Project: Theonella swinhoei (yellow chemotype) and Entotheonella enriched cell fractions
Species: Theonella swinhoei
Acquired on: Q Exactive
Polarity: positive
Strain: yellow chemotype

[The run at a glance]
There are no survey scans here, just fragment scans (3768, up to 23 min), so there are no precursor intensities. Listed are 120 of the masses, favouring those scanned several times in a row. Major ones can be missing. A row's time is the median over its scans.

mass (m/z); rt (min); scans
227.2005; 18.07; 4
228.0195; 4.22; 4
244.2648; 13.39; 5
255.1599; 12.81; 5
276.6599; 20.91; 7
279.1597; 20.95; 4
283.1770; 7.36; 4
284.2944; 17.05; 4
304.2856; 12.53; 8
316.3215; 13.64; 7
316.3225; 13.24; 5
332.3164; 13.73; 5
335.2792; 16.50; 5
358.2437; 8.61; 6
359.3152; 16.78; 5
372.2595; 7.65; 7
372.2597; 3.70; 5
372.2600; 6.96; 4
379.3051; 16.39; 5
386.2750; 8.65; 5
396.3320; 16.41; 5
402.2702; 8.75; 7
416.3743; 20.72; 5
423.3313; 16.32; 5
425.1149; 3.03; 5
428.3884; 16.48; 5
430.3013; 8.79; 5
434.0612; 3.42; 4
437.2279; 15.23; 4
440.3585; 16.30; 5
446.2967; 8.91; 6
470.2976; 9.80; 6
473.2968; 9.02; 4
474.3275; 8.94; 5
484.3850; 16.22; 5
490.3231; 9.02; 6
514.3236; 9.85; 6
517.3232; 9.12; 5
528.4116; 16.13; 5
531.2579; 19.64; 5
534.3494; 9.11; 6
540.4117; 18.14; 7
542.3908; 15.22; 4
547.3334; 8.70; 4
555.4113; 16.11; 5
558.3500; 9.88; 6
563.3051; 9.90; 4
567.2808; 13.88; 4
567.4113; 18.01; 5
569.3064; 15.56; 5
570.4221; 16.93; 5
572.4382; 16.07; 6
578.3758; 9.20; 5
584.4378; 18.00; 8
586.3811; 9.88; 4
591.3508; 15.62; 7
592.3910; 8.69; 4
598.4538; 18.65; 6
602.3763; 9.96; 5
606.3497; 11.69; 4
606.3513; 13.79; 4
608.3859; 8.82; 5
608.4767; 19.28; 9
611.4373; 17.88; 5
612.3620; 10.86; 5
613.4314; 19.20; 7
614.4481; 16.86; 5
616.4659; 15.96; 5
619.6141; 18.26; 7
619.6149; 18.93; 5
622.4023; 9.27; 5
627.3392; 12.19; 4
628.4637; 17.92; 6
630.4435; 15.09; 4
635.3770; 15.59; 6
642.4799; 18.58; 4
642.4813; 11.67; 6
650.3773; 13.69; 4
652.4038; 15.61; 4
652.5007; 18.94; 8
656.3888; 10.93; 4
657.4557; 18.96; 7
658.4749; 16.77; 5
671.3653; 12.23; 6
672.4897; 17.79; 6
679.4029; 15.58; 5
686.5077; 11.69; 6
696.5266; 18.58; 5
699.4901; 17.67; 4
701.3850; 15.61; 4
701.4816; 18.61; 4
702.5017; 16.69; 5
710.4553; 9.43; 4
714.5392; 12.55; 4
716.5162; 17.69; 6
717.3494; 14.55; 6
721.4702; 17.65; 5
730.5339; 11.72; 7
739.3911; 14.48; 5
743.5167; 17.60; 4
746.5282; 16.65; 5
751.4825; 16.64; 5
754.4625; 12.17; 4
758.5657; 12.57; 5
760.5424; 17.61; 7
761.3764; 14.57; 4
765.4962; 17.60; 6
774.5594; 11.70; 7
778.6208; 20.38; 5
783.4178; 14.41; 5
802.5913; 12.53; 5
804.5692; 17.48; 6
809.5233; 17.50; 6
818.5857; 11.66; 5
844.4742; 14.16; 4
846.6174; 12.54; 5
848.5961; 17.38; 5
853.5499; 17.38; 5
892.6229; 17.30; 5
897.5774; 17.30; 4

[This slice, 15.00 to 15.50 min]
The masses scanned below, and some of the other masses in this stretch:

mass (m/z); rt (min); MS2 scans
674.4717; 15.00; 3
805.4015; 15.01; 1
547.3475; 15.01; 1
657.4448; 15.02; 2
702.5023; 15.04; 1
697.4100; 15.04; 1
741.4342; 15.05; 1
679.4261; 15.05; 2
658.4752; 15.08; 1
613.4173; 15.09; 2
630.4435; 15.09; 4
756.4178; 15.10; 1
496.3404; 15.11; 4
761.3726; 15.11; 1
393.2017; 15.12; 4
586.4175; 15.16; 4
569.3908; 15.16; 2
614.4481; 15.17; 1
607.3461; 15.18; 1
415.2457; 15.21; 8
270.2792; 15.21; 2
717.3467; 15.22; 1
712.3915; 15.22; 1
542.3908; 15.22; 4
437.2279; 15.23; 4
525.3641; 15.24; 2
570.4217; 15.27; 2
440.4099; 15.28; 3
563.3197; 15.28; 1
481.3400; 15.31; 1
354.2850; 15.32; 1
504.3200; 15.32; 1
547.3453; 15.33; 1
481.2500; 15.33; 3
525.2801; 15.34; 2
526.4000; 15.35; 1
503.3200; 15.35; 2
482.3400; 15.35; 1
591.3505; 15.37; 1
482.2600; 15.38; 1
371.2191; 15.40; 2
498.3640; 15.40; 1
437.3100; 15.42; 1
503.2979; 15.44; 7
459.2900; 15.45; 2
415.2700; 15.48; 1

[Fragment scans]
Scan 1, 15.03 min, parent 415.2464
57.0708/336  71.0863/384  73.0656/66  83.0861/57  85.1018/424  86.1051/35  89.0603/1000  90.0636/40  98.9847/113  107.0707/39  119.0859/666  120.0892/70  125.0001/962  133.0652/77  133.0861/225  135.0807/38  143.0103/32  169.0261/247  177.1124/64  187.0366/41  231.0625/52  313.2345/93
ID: Likely CCCCCCCCCCOCCOCCOCCOCCOP(=O)(O)O or a close isomer (C18H39O8P, [M+H]+). Likely class: Organic phosphoric acids and derivatives.
Peak assignments: m/z 231.0625 C6H16O7P+ | m/z 187.0366 C4H12O6P+ | m/z 177.1124 C8H17O4+ | m/z 169.0261 C4H10O5P+ | m/z 133.0652 C9H9O+ | m/z 125.0001 C2H6O4P+ | m/z 119.0859 C9H11+ | m/z 98.9847 H4O4P+ | m/z 89.0603 C4H9O2+ | m/z 85.1018 C6H13+ | m/z 83.0861 C6H11+ | m/z 73.0656 C4H9O+ | m/z 71.0863 C5H11+ | m/z 57.0708 C4H9+

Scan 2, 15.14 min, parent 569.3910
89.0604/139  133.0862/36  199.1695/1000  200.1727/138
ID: Tentatively CCCCCCCCCC(=O)OCCOCCOCCOCCOCCOCCOCCOCCOCCO (C28H56O11, [M+H]+).
Possible structures for C28H56O11 [M+H]+ (probability): CCCCCCCCCC(=O)OCCOCCOCCOCCOCCOCCOCCOCCOCCO (0.67) | something else (0.33)
Peak assignments: m/z 199.1695 C12H23O2+ | m/z 89.0604 C4H9O2+

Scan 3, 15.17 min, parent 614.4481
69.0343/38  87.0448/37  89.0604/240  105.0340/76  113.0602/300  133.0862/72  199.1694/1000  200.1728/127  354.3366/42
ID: Ion formula probably C30H64NO11+.
Peak assignments: m/z 199.1694 C12H23O2+ | m/z 113.0602 C6H9O2+ | m/z 105.0340 C7H5O+ | m/z 89.0604 C4H9O2+

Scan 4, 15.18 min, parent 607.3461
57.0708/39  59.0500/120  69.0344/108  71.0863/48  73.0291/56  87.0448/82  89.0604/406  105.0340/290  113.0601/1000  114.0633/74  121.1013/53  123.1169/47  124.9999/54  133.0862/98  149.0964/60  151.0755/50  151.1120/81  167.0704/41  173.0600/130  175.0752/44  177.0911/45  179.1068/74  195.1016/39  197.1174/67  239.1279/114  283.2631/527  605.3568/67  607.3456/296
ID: Elutes with scan 2, and the two masses fit one molecule, C28H56O11, as [M+H]+ there and [M+K]+ here. Tentatively CCCCCCCCCC(=O)OCCOCCOCCOCCOCCOCCOCCOCCOCCO (C28H56O11, [M+K]+). Another ion of the same compound would help confirm this.
Peak assignments: m/z 607.3456 precursor | m/z 283.2631 C18H35O2+ | m/z 239.1279 C13H19O4+ | m/z 197.1174 C11H17O3+ | m/z 179.1068 C11H15O2+ | m/z 177.0911 C11H13O2+ | m/z 175.0752 C11H11O2+ | m/z 173.0600 C11H9O2+ | m/z 167.0704 C9H11O3+ | m/z 151.1120 C10H15O+ | m/z 151.0755 C9H11O2+ | m/z 149.0964 C10H13O+ | m/z 124.9999 C4H6KO2+ | m/z 123.1169 C9H15+ | m/z 121.1013 C9H13+ | m/z 113.0601 C6H9O2+ | m/z 105.0340 C7H5O+ | m/z 89.0604 C4H9O2+ | m/z 87.0448 C4H7O2+ | m/z 73.0291 C3H5O2+ | m/z 71.0863 C5H11+ | m/z 69.0344 C4H5O+ | m/z 59.0500 C3H7O+

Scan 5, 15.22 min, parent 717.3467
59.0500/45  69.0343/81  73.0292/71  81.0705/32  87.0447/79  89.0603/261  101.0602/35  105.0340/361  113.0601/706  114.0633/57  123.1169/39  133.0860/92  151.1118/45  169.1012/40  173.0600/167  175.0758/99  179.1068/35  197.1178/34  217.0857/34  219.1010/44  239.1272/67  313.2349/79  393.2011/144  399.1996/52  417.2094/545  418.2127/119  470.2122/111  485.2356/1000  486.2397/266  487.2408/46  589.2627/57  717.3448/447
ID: Small ions: 113.0601 C6H9O2+, 89.0603 C4H9O2+, 87.0447 C4H7O2+, 73.0292 C3H5O2+, 69.0343 C4H5O+. Often a marker: 89.0603 (polyethylene glycol unit); isomers are possible.

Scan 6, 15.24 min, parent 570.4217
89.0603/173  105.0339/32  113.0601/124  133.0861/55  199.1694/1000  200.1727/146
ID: Tentatively CCCCCCCCCC(=O)OCCOCCOCCOCCOCCOCCOCCOCCOCC or a related isomer (C28H56O10, [M+NH4]+). Likely class: Fatty Acyls.
Possible structures for C28H56O10 [M+NH4]+ (probability): CCCCCCCCCC(=O)OCCOCCOCCOCCOCCOCCOCCOCCOCC (0.42) | CCCCCCCCCCCC(=O)OCCOCCOCCOCCOCCOCCOCCOCCO (0.05) | something else (0.53)
Peak assignments: m/z 199.1694 C12H23O2+ | m/z 113.0601 C6H9O2+ | m/z 89.0603 C4H9O2+

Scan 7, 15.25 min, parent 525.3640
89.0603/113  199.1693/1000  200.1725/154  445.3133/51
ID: Likely formula C26H52O10 ([M+H]+, ion C26H53O10+).
Possible structures for C26H52O10 [M+H]+ (probability): CCCCCCCCCC(=O)OCCOCCOCCOCCOCCOCCOCCOCCO (0.48) | something else (0.52)
Peak assignments: m/z 199.1693 C12H23O2+ | m/z 89.0603 C4H9O2+

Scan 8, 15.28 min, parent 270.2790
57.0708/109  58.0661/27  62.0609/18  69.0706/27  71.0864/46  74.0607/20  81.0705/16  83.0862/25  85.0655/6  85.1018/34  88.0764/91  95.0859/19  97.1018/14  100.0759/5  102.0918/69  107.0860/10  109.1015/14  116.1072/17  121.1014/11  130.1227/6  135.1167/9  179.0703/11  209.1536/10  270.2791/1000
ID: Tentatively Heptadecanamide, CCCCCCCCCCCCCCCCC(N)=O or a related isomer (C17H35NO, [M+H]+). Likely class: Fatty Acyls.
Peak assignments: m/z 270.2791 precursor | m/z 135.1167 C10H15+ | m/z 130.1227 C7H16NO+ | m/z 121.1014 C9H13+ | m/z 116.1072 C6H14NO+ | m/z 109.1015 C8H13+ | m/z 107.0860 C8H11+ | m/z 102.0918 C5H12NO+ | m/z 100.0759 C5H10NO+ | m/z 97.1018 C7H13+ | m/z 95.0859 C7H11+ | m/z 88.0764 C4H10NO+ | m/z 85.1018 C6H13+ | m/z 85.0655 C5H9O+ | m/z 83.0862 C6H11+ | m/z 81.0705 C6H9+ | m/z 74.0607 C3H8NO+ | m/z 71.0864 C5H11+ | m/z 69.0706 C5H9+ | m/z 62.0609 C2H8NO+ | m/z 58.0661 C3H8N+ | m/z 57.0708 C4H9+

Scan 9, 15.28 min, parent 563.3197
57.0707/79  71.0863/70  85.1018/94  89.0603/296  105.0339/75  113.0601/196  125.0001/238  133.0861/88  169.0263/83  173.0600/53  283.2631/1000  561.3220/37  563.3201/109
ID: Elutes with scan 7, and together they fit one molecule, C26H52O10, as [M+H]+ there and [M+K]+ here. So this ion is probably C26H52KO10+.
Peak assignments: m/z 563.3201 precursor | m/z 283.2631 C18H35O2+ | m/z 173.0600 C11H9O2+ | m/z 169.0263 C6H10KO3+ | m/z 125.0001 C4H6KO2+ | m/z 113.0601 C6H9O2+ | m/z 105.0339 C7H5O+ | m/z 89.0603 C4H9O2+ | m/z 85.1018 C6H13+ | m/z 71.0863 C5H11+ | m/z 57.0707 C4H9+

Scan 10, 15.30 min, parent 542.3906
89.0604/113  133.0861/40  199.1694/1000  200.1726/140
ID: Likely CCCCCCCCCC(=O)OCCOCCOCCOCCOCCOCCOCCOCCO (C26H52O10, [M+NH4]+).
Possible structures for C26H52O10 [M+NH4]+ (probability): CCCCCCCCCC(=O)OCCOCCOCCOCCOCCOCCOCCOCCO (0.70) | something else (0.30)
Peak assignments: m/z 199.1694 C12H23O2+ | m/z 89.0604 C4H9O2+

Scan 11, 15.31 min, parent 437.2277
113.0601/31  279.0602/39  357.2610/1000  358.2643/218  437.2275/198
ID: Likely formula C18H39O8P ([M+Na]+, ion C18H39NaO8P+). Likely class: Organic phosphoric acids and derivatives.
Possible structures for C18H39O8P [M+Na]+ (probability): CCCCCCCCCCOCCOCCOCCOCCOP(=O)(O)O (0.48) | something else (0.52)
Peak assignments: m/z 437.2275 precursor | m/z 357.2610 C18H38NaO5+ (HPO3 lost)

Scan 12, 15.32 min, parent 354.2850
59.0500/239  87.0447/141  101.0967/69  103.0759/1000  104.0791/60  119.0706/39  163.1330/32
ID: Likely formula C17H36O6 ([M+NH4]+, ion C17H40NO6+). Likely class: Organooxygen compounds.
Possible structures for C17H36O6 [M+NH4]+ (probability): CCCCOCCOCCOCOCCOCCOCCCC (0.42) | something else (0.58)
Peak assignments: m/z 103.0759 C5H11O2+ | m/z 101.0967 C6H13O+ | m/z 87.0447 C4H7O2+ | m/z 59.0500 C3H7O+

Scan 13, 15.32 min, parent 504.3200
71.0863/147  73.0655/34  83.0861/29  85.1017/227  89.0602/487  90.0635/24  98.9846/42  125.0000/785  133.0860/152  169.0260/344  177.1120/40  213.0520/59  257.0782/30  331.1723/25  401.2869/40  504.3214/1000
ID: Small ions: 89.0602 C4H9O2+, 85.1017 C6H13+, 71.0863 C5H11+. Often a marker: 89.0602 (polyethylene glycol unit); isomers are possible.

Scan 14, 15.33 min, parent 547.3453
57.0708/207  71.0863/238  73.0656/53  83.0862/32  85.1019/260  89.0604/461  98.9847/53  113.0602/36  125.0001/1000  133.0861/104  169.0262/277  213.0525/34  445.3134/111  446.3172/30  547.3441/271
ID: Tentatively CCCCCCCCCC(=O)OCCOCCOCCOCCOCCOCCOCCOCCO (C26H52O10, [M+Na]+). Another ion of the same compound would help confirm this.
Peak assignments: m/z 547.3441 precursor | m/z 445.3134 C22H46NaO7+ | m/z 89.0604 C4H9O2+ | m/z 85.1019 C6H13+ | m/z 73.0656 C4H9O+ | m/z 71.0863 C5H11+ | m/z 57.0708 C4H9+

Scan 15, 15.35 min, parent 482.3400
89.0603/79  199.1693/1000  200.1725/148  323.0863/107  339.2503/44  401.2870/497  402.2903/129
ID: Ranked ion formulas (unconfirmed): C27H49NO4P+, score 0.21. Small ions: 89.0603 C4H9O2+.

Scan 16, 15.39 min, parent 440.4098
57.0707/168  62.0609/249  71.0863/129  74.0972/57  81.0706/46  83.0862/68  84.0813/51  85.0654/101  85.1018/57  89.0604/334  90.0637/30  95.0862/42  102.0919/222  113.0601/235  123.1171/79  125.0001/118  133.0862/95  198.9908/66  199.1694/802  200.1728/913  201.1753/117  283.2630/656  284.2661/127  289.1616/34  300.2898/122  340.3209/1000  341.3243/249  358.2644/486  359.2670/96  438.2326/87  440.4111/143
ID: Ion formula probably C27H54NO3+.
Peak assignments: m/z 440.4111 precursor | m/z 340.3209 C21H42NO2+ | m/z 300.2898 C18H38NO2+ | m/z 283.2630 C18H35O2+ | m/z 199.1694 C12H23O2+ | m/z 123.1171 C9H15+ | m/z 113.0601 C6H9O2+ | m/z 102.0919 C5H12NO+ | m/z 95.0862 C7H11+ | m/z 85.1018 C6H13+ | m/z 85.0654 C5H9O+ | m/z 84.0813 C5H10N+ | m/z 83.0862 C6H11+ | m/z 81.0706 C6H9+ | m/z 74.0972 C4H12N+ | m/z 71.0863 C5H11+ | m/z 62.0609 C2H8NO+ | m/z 57.0707 C4H9+

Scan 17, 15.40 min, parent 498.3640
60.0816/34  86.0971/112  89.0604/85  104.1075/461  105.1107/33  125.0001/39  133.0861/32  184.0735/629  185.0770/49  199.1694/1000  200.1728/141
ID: Small ions: 104.1075 C5H14NO+, 89.0604 C4H9O2+, 86.0971 C5H12N+. Often a marker: 104.1075 (choline); isomers are possible.

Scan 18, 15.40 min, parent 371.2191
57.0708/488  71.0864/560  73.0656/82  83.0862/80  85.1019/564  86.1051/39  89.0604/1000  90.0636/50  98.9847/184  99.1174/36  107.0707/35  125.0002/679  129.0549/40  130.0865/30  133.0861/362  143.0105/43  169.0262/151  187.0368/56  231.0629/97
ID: Likely formula C16H35O7P ([M+H]+, ion C16H36O7P+). Likely class: Organic phosphoric acids and derivatives.
Possible structures for C16H35O7P [M+H]+ (probability): 2-[2-(2-decoxyethoxy)ethoxy]ethyl dihydrogen phosphate, CCCCCCCCCCOCCOCCOCCOP(=O)(O)O (in silico) (0.21) | something else (0.79)
Peak assignments: m/z 231.0629 C6H16O7P+ | m/z 187.0368 C4H12O6P+ | m/z 169.0262 C4H10O5P+ | m/z 143.0105 C2H8O5P+ | m/z 129.0549 C6H9O3+ | m/z 125.0002 C2H6O4P+ | m/z 98.9847 H4O4P+ | m/z 89.0604 C4H9O2+ | m/z 85.1019 C6H13+ | m/z 83.0862 C6H11+ | m/z 73.0656 C4H9O+ | m/z 71.0864 C5H11+ | m/z 57.0708 C4H9+

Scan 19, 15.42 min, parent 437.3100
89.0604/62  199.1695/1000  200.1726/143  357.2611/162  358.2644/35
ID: Tentatively CCCCCCCCCC(=O)OCCOCCOCCOCCOCCOCCO (C22H44O8, [M+H]+).
Possible structures for C22H44O8 [M+H]+ (probability): CCCCCCCCCC(=O)OCCOCCOCCOCCOCCOCCO (0.55) | something else (0.45)
Peak assignments: m/z 199.1695 C12H23O2+ | m/z 89.0604 C4H9O2+

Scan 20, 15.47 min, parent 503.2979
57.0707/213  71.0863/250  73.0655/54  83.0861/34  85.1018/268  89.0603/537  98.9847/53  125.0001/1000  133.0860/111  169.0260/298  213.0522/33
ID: Tentatively CCCCCCCCCCOCCOCCOCCOCCOCCOCCOP(=O)(O)O or a related isomer (C22H47O10P, [M+H]+).
Peak assignments: m/z 169.0260 C4H10O5P+ | m/z 125.0001 C2H6O4P+ | m/z 98.9847 H4O4P+ | m/z 89.0603 C4H9O2+ | m/z 85.1018 C6H13+ | m/z 73.0655 C4H9O+ | m/z 71.0863 C5H11+ | m/z 57.0707 C4H9+

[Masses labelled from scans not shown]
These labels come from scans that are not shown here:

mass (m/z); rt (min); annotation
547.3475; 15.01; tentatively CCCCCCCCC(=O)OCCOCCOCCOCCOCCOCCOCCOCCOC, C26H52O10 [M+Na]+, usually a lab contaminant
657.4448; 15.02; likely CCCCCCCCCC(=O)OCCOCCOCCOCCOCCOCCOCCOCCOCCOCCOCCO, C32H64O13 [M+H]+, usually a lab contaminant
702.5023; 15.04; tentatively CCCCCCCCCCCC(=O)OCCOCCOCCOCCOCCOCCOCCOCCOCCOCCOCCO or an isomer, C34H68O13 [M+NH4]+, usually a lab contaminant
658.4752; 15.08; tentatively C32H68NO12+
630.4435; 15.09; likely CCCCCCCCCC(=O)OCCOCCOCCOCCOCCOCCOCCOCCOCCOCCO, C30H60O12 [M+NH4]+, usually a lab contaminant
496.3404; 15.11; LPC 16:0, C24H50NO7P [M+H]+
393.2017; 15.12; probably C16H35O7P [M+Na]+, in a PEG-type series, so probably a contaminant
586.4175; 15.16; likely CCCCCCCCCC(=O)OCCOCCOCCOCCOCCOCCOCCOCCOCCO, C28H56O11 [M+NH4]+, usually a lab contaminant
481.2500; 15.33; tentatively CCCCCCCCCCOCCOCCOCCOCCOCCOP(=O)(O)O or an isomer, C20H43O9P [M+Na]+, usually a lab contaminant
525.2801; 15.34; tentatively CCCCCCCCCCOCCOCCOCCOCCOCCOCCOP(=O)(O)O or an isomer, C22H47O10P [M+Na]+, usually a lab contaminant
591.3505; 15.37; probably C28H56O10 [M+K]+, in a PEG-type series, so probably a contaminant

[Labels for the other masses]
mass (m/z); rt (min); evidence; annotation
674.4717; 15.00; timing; probably [M+NH4]+ of the molecule that gives 657.4448 (C32H64O13), usually a lab contaminant
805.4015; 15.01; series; probably an ethoxylated polymer, in a series 44.026 Da apart in neutral mass
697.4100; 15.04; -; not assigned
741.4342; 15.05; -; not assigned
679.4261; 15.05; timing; probably [M+Na]+ of the molecule that gives 657.4448 (C32H64O13), usually a lab contaminant
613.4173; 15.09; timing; probably [M+H]+ of the molecule that gives 630.4435 (C30H60O12), usually a lab contaminant
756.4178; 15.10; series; probably an ethoxylated polymer, in a series 44.026 Da apart in neutral mass
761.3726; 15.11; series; probably an ethoxylated polymer, in a series 44.026 Da apart in neutral mass
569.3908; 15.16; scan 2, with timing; probably [M+H]+ of the molecule that gives 586.4175 (likely CCCCCCCCCC(=O)OCCOCCOCCOCCOCCOCCOCCOCCOCCO), usually a lab contaminant
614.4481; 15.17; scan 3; tentatively C30H64NO11+
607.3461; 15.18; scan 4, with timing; probably [M+K]+ of the molecule that gives 586.4175 (likely CCCCCCCCCC(=O)OCCOCCOCCOCCOCCOCCOCCOCCOCCO), usually a lab contaminant
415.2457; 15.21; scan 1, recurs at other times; likely CCCCCCCCCCOCCOCCOCCOCCOP(=O)(O)O or an isomer, C18H39O8P [M+H]+, usually a lab contaminant (perhaps background, or a peak's tail)
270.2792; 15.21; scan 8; tentatively Heptadecanamide or an isomer, C17H35NO [M+H]+, usually a lab contaminant
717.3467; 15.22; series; probably an ethoxylated polymer, in a series 44.026 Da apart in neutral mass
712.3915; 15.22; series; probably an ethoxylated polymer, in a series 44.026 Da apart in neutral mass
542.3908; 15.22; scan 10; likely CCCCCCCCCC(=O)OCCOCCOCCOCCOCCOCCOCCOCCO, C26H52O10 [M+NH4]+, usually a lab contaminant
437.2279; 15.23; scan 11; probably C18H39O8P [M+Na]+, in a PEG-type series, so probably a contaminant
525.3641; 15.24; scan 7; probably C26H52O10 [M+H]+, in a PEG-type series, so probably a contaminant
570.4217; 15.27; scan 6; tentatively CCCCCCCCCC(=O)OCCOCCOCCOCCOCCOCCOCCOCCOCC or an isomer, C28H56O10 [M+NH4]+, usually a lab contaminant
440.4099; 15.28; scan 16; tentatively C27H54NO3+
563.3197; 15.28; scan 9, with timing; probably [M+K]+ of the molecule that gives 542.3908 (likely CCCCCCCCCC(=O)OCCOCCOCCOCCOCCOCCOCCOCCO), usually a lab contaminant
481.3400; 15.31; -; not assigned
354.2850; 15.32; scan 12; probably C17H36O6 [M+NH4]+
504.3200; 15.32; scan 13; not assigned
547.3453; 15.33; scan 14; tentatively CCCCCCCCCC(=O)OCCOCCOCCOCCOCCOCCOCCOCCO, C26H52O10 [M+Na]+, usually a lab contaminant
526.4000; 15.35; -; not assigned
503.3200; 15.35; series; probably an ethoxylated polymer, in a series 44.026 Da apart in neutral mass
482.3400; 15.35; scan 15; not assigned
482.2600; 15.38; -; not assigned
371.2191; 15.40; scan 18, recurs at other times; probably C16H35O7P [M+H]+ (perhaps background, or a peak's tail)
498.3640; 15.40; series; probably an ethoxylated polymer, in a series 44.026 Da apart in neutral mass
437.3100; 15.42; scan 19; tentatively CCCCCCCCCC(=O)OCCOCCOCCOCCOCCOCCO, C22H44O8 [M+H]+, usually a lab contaminant
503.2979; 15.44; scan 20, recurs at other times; tentatively CCCCCCCCCCOCCOCCOCCOCCOCCOCCOP(=O)(O)O or an isomer, C22H47O10P [M+H]+, usually a lab contaminant (perhaps background, or a peak's tail)
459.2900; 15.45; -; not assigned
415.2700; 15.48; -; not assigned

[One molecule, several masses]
- At 15.02 min, 3 masses probably come from one molecule, likely CCCCCCCCCC(=O)OCCOCCOCCOCCOCCOCCOCCOCCOCCOCCOCCO (C32H64O13), usually a lab contaminant: 657.4448 [M+H]+, 679.4261 [M+Na]+ and 674.4717 [M+NH4]+.
- At 15.09 min, 2 masses probably come from one molecule, likely CCCCCCCCCC(=O)OCCOCCOCCOCCOCCOCCOCCOCCOCCOCCO (C30H60O12), usually a lab contaminant: 630.4435 [M+NH4]+ and 613.4173 [M+H]+.
- At 15.16 min, 3 masses probably come from one molecule, likely CCCCCCCCCC(=O)OCCOCCOCCOCCOCCOCCOCCOCCOCCO (C28H56O11), usually a lab contaminant: 586.4175 [M+NH4]+, 569.3908 [M+H]+ and 607.3461 [M+K]+.
- At 15.22 min, 2 masses probably come from one molecule, likely CCCCCCCCCC(=O)OCCOCCOCCOCCOCCOCCOCCOCCO (C26H52O10), usually a lab contaminant: 542.3908 [M+NH4]+ and 563.3197 [M+K]+.